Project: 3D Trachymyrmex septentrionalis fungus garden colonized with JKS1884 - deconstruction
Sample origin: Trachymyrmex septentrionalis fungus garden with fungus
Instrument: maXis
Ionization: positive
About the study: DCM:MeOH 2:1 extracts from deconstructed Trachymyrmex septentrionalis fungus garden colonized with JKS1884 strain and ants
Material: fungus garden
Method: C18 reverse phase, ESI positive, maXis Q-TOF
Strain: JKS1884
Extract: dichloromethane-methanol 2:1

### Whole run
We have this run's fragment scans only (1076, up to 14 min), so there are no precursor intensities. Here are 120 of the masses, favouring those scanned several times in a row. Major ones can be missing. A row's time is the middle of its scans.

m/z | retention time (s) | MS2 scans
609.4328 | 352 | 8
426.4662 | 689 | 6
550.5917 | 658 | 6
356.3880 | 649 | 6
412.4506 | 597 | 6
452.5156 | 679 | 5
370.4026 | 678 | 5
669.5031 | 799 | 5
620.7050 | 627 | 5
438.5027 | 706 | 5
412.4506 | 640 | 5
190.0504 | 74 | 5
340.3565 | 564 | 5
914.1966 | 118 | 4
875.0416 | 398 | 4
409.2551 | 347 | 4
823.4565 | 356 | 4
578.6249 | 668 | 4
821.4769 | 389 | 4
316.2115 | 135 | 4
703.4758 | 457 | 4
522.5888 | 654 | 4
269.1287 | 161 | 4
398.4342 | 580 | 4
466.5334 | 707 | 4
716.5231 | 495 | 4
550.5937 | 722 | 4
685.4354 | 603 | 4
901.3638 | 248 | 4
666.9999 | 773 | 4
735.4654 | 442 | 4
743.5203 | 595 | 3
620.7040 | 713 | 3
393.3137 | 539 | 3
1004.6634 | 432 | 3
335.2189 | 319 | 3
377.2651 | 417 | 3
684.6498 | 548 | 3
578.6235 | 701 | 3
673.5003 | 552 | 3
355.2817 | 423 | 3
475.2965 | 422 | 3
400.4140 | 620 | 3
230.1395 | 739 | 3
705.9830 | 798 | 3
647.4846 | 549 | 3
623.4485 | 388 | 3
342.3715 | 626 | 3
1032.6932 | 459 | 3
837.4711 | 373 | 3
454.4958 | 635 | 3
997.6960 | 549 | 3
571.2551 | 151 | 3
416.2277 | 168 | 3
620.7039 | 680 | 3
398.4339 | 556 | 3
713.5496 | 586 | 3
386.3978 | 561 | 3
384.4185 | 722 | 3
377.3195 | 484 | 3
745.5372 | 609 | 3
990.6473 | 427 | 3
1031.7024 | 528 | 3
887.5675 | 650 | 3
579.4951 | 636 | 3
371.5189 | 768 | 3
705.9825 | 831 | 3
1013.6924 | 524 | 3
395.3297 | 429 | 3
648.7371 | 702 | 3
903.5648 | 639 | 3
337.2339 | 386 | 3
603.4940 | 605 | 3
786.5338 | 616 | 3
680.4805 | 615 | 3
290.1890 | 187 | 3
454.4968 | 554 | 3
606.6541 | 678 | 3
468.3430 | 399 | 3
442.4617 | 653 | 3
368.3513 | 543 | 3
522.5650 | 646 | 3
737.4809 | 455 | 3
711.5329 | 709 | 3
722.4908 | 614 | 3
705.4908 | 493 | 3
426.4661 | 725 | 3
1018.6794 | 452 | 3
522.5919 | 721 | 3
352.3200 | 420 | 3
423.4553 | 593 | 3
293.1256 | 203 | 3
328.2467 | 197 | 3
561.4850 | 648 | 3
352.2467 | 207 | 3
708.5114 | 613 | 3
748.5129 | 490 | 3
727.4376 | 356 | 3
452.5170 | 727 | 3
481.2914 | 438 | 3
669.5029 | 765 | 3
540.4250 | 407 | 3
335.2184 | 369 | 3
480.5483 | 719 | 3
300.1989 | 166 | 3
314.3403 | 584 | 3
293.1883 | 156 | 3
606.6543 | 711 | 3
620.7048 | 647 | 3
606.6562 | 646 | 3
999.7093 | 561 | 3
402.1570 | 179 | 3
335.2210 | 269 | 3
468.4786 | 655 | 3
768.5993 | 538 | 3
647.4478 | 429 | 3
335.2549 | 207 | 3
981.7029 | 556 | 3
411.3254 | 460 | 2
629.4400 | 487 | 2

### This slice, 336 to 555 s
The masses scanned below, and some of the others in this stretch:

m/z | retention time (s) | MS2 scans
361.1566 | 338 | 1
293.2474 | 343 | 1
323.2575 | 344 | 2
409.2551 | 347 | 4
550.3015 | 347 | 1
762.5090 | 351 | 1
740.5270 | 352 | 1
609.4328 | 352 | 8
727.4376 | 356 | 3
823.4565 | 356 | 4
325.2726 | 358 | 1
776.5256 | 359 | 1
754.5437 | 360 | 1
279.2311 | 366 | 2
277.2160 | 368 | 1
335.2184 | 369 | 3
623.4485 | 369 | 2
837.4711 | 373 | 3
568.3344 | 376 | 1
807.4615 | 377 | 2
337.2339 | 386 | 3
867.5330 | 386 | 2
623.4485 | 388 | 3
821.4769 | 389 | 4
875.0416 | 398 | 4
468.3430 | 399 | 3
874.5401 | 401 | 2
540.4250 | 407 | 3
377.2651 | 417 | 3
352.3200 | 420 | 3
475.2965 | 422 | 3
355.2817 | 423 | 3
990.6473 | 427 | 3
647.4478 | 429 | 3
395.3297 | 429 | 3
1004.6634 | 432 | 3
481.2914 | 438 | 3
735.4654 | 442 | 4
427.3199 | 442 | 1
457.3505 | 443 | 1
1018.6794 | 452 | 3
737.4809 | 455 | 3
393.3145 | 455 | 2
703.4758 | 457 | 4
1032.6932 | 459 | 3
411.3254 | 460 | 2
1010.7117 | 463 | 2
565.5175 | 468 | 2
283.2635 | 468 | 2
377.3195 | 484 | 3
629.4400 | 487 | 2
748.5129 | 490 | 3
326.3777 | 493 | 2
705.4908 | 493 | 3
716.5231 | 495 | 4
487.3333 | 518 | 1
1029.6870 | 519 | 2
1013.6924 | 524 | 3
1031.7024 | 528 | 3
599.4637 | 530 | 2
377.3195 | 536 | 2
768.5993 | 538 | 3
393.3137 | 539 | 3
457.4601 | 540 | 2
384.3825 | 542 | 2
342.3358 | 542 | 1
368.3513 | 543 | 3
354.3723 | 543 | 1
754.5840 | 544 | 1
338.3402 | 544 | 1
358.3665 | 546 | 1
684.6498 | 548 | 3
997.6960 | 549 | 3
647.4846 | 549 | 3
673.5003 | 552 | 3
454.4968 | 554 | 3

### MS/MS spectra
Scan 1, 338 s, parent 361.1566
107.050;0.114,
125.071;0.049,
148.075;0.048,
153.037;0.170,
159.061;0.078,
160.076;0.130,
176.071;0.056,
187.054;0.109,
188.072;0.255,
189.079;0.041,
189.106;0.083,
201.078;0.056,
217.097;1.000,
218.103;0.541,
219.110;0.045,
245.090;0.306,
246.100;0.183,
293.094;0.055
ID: [M+H]+ of C19H24N2O3S, probably Fusaperazine E, CSC1C(=O)N(C)C(=Cc2ccc(OCC=C(C)C)cc2)C(=O)N1C. Estimated probability 0.82. Likely class: Carboxylic acids and derivatives.
Chance of each structure for C19H24N2O3S [M+H]+:
- Fusaperazine E, CSC1C(=O)N(C)C(=Cc2ccc(OCC=C(C)C)cc2)C(=O)N1C, p=0.82
- something else, p=0.18
Peaks:
- 107.050 C7H7O+
- 125.071 C6H9N2O+
- 153.037 C8H9OS+
- 160.076 C10H10NO+
- 176.071 C10H10NO2+
- 188.072 C11H10NO2+
- 189.106 C8H17N2OS+
- 217.097 C12H13N2O2+
- 246.100 C13H14N2O3+•

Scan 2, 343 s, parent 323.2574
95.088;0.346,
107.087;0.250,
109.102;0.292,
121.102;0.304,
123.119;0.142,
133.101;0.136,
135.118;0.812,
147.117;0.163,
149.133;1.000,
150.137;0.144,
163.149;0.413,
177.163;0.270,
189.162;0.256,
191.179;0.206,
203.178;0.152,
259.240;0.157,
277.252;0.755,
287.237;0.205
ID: Composition C20H35O3+; not identified further. This scan alone may not settle the call. Estimated probability 0.98.
Peaks:
- 133.101 C10H13+
- 135.118 C10H15+
- 147.117 C11H15+
- 149.133 C11H17+
- 163.149 C12H19+
- 191.179 C14H23+
- 277.252 C19H33O+ (CH2O2 lost)
- 287.237 C20H31O+ (2 H2O lost)

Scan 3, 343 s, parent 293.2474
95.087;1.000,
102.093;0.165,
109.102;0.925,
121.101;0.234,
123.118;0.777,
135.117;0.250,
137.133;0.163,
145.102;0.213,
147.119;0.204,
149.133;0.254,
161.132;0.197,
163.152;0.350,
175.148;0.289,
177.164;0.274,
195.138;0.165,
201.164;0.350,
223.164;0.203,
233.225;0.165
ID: Composition C19H33O2+; not identified further. Estimated probability 1.00.
Chance of each structure for C19H32O2 [M+H]+:
- Androstane-3,17-diol, CC12CCC3C(CCC4CC(O)CCC43C)C1CCC2O, p=0.07
- CC(=O)OC1CCC2C3CCC(C)C(C)(C)C3CCC12C, p=0.05
- something else, p=0.88
Peaks:
- 95.087 C7H11+
- 109.102 C8H13+
- 121.101 C9H13+
- 123.118 C9H15+
- 135.117 C10H15+
- 137.133 C10H17+
- 145.102 C11H13+
- 149.133 C11H17+
- 161.132 C12H17+
- 175.148 C13H19+
- 177.164 C13H21+
- 195.138 C12H19O2+ (C7H14 lost)

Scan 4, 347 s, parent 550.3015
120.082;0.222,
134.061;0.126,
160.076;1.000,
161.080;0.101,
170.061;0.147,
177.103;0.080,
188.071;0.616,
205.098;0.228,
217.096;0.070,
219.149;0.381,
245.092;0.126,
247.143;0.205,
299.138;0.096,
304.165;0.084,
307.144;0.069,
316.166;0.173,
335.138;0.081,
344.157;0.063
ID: Likely formula C30H39N5O5 ([M+H]+, ion C30H40N5O5+). Estimated probability 0.81.
Peaks:
- 120.082 C8H10N+
- 134.061 C8H8NO+
- 160.076 C10H10NO+
- 170.061 C11H8NO+
- 177.103 C10H13N2O+
- 188.071 C11H10NO2+
- 205.098 C11H13N2O2+
- 219.149 C13H19N2O+
- 245.092 C13H13N2O3+
- 304.165 C16H22N3O3+
- 307.144 C19H19N2O2+
- 316.166 C17H22N3O3+

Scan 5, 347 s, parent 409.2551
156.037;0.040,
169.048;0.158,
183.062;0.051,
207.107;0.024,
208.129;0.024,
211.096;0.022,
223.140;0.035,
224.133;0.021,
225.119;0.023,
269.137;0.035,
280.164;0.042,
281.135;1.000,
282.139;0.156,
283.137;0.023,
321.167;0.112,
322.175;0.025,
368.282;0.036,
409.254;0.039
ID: Tentative composition C21H38NaO6+. Estimated probability 0.60.
Peaks:
- 169.048 C6H10NaO4+
- 183.062 C7H12NaO4+
- 281.135 C13H22NaO5+
- 321.167 C16H26NaO5+ (C5H12O lost)
- 409.254 C21H38NaO6+ precursor

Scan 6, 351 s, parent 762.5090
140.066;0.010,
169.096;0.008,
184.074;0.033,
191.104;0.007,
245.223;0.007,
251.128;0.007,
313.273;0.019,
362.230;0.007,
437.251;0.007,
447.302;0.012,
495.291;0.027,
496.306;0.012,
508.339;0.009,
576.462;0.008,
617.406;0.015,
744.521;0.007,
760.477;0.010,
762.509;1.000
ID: The ion is best explained as C43H73NO8P+.
Peaks:
- 184.074 C5H15NO4P+
- 251.128 C14H19O4+
- 313.273 C19H37O3+
- 447.302 C27H44O3P+
- 508.339 C25H51NO7P+
- 576.462 C35H62NO5+
- 762.509 C43H73NO8P+ precursor

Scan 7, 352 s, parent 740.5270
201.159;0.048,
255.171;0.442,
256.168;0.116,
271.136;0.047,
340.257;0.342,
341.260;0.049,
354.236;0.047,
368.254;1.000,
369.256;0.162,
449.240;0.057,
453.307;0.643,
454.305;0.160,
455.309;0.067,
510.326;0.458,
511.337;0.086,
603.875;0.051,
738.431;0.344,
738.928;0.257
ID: Likely formula C37H69N7O8 ([M+H]+, ion C37H70N7O8+). Estimated probability 0.89.
Peaks:
- 201.159 C10H21N2O2+
- 255.171 C13H23N2O3+
- 271.136 C6H19N6O6+
- 340.257 C13H34N5O5+
- 354.236 C13H32N5O6+
- 453.307 C23H41N4O5+
- 510.326 C20H44N7O8+
- 511.337 C27H47N2O7+

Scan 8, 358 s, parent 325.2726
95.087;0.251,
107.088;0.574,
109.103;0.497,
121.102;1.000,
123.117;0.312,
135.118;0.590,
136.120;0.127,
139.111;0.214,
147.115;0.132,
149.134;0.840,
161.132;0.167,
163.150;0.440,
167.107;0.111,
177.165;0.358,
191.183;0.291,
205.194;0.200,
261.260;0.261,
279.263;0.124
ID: Likely formula C20H36O3 ([M+H]+, ion C20H37O3+).

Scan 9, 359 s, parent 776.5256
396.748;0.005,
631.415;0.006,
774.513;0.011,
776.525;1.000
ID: Tentative composition C38H71N7NaO8+. Another ion of the same compound would help confirm this.

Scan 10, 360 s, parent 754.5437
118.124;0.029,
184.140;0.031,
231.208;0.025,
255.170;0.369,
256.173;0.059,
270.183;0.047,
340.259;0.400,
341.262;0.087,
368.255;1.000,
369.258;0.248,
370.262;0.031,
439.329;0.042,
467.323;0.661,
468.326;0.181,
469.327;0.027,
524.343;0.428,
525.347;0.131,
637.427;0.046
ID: [M+H]+ of C38H71N7O8; a weak lead is Hypocrin NPDG C, CCCCCCCC(=O)NC(C)(C)C(=O)NCC(=O)NC(CC(C)C)C(=O)NC(C)(C)C(=O)NCC(=O)NC(C(=O)NC(CO)CC(C)C)C(C)CC or something close to it. Estimated probability 0.52.
Peaks:
- 255.170 C13H23N2O3+
- 340.259 C18H34N3O3+
- 467.323 C24H43N4O5+
- 637.427 C32H57N6O7+

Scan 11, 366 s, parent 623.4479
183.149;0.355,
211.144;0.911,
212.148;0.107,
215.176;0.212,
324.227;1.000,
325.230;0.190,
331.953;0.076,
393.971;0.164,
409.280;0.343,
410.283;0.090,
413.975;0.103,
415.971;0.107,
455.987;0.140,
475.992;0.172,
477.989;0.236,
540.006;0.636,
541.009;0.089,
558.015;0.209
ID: [M+H]+ of C32H58N6O6; a weak lead is CCC(C)C(NC(=O)C1CCCN1)C(=O)NC(CC(C)C)C(=O)NC(C)(C)C(=O)N1CCCC1C(=O)NC(CO)CC(C)C or something close to it. Estimated probability 0.50.
Chance of each structure for C32H58N6O6 [M+H]+:
- CCC(C)C(NC(=O)C1CCCN1)C(=O)NC(CC(C)C)C(=O)NC(C)(C)C(=O)N1CCCC1C(=O)NC(CO)CC(C)C, p=0.20
- something else, p=0.80
Peaks:
- 183.149 C10H19N2O+
- 211.144 C11H19N2O2+
- 215.176 C11H23N2O2+

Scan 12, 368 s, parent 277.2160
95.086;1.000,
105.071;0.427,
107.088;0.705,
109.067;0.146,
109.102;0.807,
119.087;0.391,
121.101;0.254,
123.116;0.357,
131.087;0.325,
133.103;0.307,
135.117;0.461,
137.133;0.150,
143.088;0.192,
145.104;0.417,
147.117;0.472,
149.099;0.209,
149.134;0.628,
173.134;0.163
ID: Composition C18H29O2+; not identified further. Estimated probability 1.00.
Peaks:
- 95.086 C7H11+
- 109.102 C8H13+
- 119.087 C9H11+
- 121.101 C9H13+
- 123.116 C9H15+
- 135.117 C10H15+
- 137.133 C10H17+
- 147.117 C11H15+
- 149.134 C11H17+
- 173.134 C13H17+

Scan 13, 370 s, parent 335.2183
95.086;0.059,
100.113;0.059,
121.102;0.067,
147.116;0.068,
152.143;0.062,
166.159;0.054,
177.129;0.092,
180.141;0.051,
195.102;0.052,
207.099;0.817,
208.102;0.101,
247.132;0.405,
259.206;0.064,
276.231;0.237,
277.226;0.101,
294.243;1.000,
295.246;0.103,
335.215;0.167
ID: Composition C18H32NaO4+; not identified further.

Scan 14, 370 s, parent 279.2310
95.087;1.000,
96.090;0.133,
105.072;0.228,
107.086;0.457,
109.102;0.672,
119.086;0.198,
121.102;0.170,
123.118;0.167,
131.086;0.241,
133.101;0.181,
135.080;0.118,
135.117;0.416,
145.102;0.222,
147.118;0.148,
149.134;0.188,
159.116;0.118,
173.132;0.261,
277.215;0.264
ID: Composition C18H31O2+; not identified further. Estimated probability 1.00.
Peaks:
- 107.086 C8H11+
- 109.102 C8H13+
- 119.086 C9H11+
- 121.102 C9H13+
- 123.118 C9H15+
- 131.086 C10H11+
- 133.101 C10H13+
- 135.117 C10H15+
- 145.102 C11H13+

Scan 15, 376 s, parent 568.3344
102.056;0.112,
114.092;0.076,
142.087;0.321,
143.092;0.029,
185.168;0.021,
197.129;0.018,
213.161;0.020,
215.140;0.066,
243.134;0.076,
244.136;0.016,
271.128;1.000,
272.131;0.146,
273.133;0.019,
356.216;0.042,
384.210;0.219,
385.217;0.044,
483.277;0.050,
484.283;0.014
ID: Low-mass fragments fit 142.087 C7H12NO2+, 114.092 C6H12NO+. No formula scored well. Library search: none.

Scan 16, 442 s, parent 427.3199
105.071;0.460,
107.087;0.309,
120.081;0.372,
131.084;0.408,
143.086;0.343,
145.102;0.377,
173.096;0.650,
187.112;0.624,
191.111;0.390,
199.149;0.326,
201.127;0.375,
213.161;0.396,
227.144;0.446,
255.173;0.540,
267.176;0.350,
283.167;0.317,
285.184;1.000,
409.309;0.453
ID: Precursor ion composition C28H43O3+; no structure assigned.
Peaks:
- 105.071 C8H9+
- 143.086 C11H11+
- 145.102 C11H13+
- 173.096 C12H13O+
- 187.112 C13H15O+
- 199.149 C15H19+
- 201.127 C14H17O+
- 227.144 C16H19O+
- 255.173 C18H23O+
- 267.176 C19H23O+
- 285.184 C19H25O2+
- 409.309 C28H41O2+ (H2O lost)

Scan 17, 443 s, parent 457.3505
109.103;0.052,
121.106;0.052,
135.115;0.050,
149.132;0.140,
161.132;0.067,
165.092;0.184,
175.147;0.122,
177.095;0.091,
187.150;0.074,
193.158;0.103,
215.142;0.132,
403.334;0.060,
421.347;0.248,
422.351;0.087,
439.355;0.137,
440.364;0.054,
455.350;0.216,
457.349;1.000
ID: Low-mass fragments fit 161.132 C12H17+, 149.132 C11H17+. No formula scored well. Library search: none.

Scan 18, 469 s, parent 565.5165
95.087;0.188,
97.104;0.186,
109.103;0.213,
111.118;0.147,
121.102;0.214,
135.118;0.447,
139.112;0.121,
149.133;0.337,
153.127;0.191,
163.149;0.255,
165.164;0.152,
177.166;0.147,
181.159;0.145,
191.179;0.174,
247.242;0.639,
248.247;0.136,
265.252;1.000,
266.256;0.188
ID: Composition C36H69O4+; not identified further. Estimated probability 1.00. Likely class: Fatty Acyls.
Peaks:
- 111.118 C8H15+
- 121.102 C9H13+
- 135.118 C10H15+
- 139.112 C9H15O+
- 149.133 C11H17+
- 153.127 C10H17O+
- 163.149 C12H19+
- 165.164 C12H21+
- 181.159 C12H21O+
- 191.179 C14H23+
- 247.242 C18H31+
- 265.252 C18H33O+

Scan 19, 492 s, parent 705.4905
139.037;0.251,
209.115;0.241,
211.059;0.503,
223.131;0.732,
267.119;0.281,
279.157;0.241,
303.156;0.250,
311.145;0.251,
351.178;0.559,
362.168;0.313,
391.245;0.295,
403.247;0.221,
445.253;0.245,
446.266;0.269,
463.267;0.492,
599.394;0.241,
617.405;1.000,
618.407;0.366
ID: No formula scored well. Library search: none.

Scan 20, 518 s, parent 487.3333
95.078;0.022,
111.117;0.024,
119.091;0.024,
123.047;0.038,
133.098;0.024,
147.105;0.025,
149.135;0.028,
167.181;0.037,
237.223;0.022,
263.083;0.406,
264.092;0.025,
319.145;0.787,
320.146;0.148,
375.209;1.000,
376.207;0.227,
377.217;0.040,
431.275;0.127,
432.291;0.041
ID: Likely formula C30H47O3P ([M+H]+, ion C30H48O3P+). Estimated probability 0.94. Likely class: Benzene and substituted derivatives.
Chance of each structure for C30H47O3P [M+H]+:
- CCP(=O)(Oc1ccc(C(C)(C)C)cc1C(C)(C)C)Oc1ccc(C(C)(C)C)cc1C(C)(C)C (in silico), p=0.08
- bis(2,4-ditert-butyl-6-methylphenyl) hydrogen phosphite, Cc1cc(C(C)(C)C)cc(C(C)(C)C)c1OP(O)Oc1c(C)cc(C(C)(C)C)cc1C(C)(C)C, p=0.06
- bis(2,4-ditert-butylphenyl) ethyl phosphite, CCOP(Oc1ccc(C(C)(C)C)cc1C(C)(C)C)Oc1ccc(C(C)(C)C)cc1C(C)(C)C, p=0.04
- bis(2,6-ditert-butyl-4-methylphenyl) hydrogen phosphite, Cc1cc(C(C)(C)C)c(OP(O)Oc2c(C(C)(C)C)cc(C)cc2C(C)(C)C)c(C(C)(C)C)c1, p=0.04
- something else, p=0.78
Peaks:
- 263.083 C14H16O3P+
- 319.145 C18H24O3P+
- 375.209 C22H32O3P+

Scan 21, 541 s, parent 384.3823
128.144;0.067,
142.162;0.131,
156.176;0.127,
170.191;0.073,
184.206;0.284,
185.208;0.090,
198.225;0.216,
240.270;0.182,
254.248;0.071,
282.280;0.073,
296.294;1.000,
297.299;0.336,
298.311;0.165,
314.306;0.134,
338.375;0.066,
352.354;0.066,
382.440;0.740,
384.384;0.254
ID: Likely formula C24H49NO2 ([M+H]+, ion C24H50NO2+). This scan alone may not settle the call. Estimated probability 0.81.
Peaks:
- 128.144 C8H18N+
- 156.176 C10H22N+
- 170.191 C11H24N+
- 184.206 C12H26N+
- 240.270 C16H34N+
- 254.248 C16H32NO+
- 282.280 C18H36NO+
- 296.294 C19H38NO+ (C5H12O lost)
- 298.311 C19H40NO+ (C5H10O lost)
- 314.306 C19H40NO2+ (C5H10 lost)
- 384.384 C24H50NO2+ precursor

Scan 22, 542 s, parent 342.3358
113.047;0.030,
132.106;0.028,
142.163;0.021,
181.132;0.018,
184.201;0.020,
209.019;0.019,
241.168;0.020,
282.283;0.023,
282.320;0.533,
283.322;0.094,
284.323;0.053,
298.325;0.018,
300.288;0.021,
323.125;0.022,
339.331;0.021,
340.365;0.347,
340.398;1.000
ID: Tentative composition C21H44NO2+. Much of the strong signal is not assigned to this ion.

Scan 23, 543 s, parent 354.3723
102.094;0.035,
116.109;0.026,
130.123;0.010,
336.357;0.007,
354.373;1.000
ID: Tentative composition C23H48NO+. This scan alone may not settle the call.

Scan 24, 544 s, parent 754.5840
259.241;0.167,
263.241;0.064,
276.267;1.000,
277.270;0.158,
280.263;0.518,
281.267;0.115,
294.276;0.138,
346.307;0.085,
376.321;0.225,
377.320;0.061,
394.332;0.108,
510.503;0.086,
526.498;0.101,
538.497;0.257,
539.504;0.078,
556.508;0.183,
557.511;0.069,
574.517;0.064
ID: Composition C43H80NO9+; not identified further. Estimated probability 0.99.
Peaks:
- 259.241 C19H31+
- 280.263 C18H34NO+
- 376.321 C24H42NO2+
- 377.320 C28H41+
- 394.332 C24H44NO3+
- 510.503 C36H64N+
- 526.498 C36H64NO+
- 539.504 C34H67O4+
- 556.508 C37H66NO2+

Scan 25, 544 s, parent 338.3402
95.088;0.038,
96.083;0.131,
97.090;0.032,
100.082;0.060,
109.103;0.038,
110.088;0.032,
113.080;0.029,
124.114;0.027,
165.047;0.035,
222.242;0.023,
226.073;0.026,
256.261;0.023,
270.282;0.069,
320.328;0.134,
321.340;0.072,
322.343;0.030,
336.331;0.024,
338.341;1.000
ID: Composition C22H44NO+; not identified further. This scan alone may not settle the call.

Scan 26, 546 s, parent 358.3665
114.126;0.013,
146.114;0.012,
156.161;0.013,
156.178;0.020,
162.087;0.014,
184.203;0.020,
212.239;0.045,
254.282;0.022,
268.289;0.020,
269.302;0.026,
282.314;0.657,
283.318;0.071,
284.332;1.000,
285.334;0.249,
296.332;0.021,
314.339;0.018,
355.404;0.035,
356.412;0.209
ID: Ranked ion formulas (unconfirmed): C22H48NO2+ 0.50. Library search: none.

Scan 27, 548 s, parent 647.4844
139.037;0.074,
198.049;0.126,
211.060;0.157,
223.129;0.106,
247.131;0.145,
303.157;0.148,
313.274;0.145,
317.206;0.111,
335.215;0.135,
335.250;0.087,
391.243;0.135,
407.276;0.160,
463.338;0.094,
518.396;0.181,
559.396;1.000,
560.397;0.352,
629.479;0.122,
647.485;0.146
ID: Tentative composition C37H68NaO7+.
Peaks:
- 139.037 C5H8NaO3+
- 211.060 C10H11O5+
- 247.131 C13H20NaO3+
- 303.157 C16H24NaO4+
- 313.274 C19H37O3+
- 407.276 C22H40NaO5+
- 463.338 C26H48NaO5+
- 559.396 C32H56NaO6+ (C5H12O lost)
- 629.479 C37H66NaO6+ (H2O lost)
- 647.485 C37H68NaO7+ precursor

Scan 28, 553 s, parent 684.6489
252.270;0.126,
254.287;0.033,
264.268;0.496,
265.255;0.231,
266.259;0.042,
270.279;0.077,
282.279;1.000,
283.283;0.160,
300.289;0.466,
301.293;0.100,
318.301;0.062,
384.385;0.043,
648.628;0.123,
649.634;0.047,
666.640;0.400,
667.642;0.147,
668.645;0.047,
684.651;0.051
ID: A weak lead: Cer 42:0;O4, C42H85NO5, [M+H]+. Estimated probability 0.53.
Peaks:
- 252.270 C17H34N+
- 264.268 C18H34N+
- 270.279 C17H36NO+
- 282.279 C18H36NO+
- 300.289 C18H38NO2+
- 318.301 C18H40NO3+
- 384.385 C24H50NO2+
- 648.628 C42H82NO3+ (2 H2O lost)
- 666.640 C42H84NO4+ (H2O lost)
- 684.651 C42H86NO5+ precursor

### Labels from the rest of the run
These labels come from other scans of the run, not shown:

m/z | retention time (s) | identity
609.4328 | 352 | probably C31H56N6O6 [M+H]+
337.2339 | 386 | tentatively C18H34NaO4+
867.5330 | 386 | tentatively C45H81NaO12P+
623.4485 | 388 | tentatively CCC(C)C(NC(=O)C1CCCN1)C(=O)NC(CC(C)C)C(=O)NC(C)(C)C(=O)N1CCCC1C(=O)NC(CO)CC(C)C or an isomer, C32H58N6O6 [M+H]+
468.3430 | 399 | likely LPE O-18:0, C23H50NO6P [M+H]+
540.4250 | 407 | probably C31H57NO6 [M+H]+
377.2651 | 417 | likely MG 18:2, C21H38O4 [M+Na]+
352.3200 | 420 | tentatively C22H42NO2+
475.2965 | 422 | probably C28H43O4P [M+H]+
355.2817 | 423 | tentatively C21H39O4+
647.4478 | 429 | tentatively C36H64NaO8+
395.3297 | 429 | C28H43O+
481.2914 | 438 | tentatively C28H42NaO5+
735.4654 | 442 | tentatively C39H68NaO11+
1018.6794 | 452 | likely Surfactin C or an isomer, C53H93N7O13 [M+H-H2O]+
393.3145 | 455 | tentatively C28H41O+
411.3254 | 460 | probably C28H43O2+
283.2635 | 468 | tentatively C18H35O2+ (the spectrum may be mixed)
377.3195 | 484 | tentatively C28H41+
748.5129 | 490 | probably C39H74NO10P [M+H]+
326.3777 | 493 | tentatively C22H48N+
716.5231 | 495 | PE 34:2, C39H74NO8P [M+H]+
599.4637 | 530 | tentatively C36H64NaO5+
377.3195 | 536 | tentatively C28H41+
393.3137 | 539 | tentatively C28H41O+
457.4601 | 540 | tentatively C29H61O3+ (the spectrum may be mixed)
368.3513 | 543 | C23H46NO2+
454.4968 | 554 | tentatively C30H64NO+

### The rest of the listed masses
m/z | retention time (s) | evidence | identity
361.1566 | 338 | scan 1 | likely Fusaperazine E, C19H24N2O3S [M+H]+
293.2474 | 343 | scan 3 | C19H33O2+
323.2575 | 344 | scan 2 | probably C20H35O3+
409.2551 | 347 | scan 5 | tentatively C21H38NaO6+
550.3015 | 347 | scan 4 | probably C30H39N5O5 [M+H]+
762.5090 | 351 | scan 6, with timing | C43H73NO8P+, though it may just be [M+Na]+ of the molecule that gives 740.5270 (C37H69N7O8)
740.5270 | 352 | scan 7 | probably C37H69N7O8 [M+H]+
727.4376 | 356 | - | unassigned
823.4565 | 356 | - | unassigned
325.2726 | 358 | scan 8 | probably C20H36O3 [M+H]+
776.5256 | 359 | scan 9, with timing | probably [M+Na]+ of the molecule that gives 754.5437 (tentatively Hypocrin NPDG C or an isomer)
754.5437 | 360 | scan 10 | tentatively Hypocrin NPDG C or an isomer, C38H71N7O8 [M+H]+
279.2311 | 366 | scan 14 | C18H31O2+
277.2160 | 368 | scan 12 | C18H29O2+
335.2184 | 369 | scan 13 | probably C18H32NaO4+
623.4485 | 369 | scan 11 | tentatively CCC(C)C(NC(=O)C1CCCN1)C(=O)NC(CC(C)C)C(=O)NC(C)(C)C(=O)N1CCCC1C(=O)NC(CO)CC(C)C or an isomer, C32H58N6O6 [M+H]+
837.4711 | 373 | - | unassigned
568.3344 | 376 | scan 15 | unassigned
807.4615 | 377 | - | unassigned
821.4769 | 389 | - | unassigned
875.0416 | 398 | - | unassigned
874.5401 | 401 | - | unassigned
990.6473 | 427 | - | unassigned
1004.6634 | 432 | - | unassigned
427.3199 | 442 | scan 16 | C28H43O3+
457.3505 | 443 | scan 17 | unassigned
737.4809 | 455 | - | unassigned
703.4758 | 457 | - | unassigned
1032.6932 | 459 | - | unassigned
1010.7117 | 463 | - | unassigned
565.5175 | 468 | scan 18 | C36H69O4+
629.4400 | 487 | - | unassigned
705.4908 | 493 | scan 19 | unassigned
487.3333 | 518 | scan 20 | probably C30H47O3P [M+H]+
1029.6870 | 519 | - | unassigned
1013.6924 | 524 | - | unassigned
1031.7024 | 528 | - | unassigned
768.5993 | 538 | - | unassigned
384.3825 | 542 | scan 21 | probably C24H49NO2 [M+H]+
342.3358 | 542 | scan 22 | tentatively C21H44NO2+ (the spectrum may be mixed)
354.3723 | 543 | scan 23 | tentatively C23H48NO+
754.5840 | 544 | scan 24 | C43H80NO9+
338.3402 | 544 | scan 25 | probably C22H44NO+
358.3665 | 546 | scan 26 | unassigned
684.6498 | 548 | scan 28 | tentatively Cer 42:0;O4, C42H85NO5 [M+H]+
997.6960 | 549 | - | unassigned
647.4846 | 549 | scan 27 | tentatively C37H68NaO7+
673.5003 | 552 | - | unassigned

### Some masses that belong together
- At 360 s, 2 masses probably come from one molecule, tentatively Hypocrin NPDG C or an isomer (C38H71N7O8): 754.5437 [M+H]+ and 776.5256 [M+Na]+.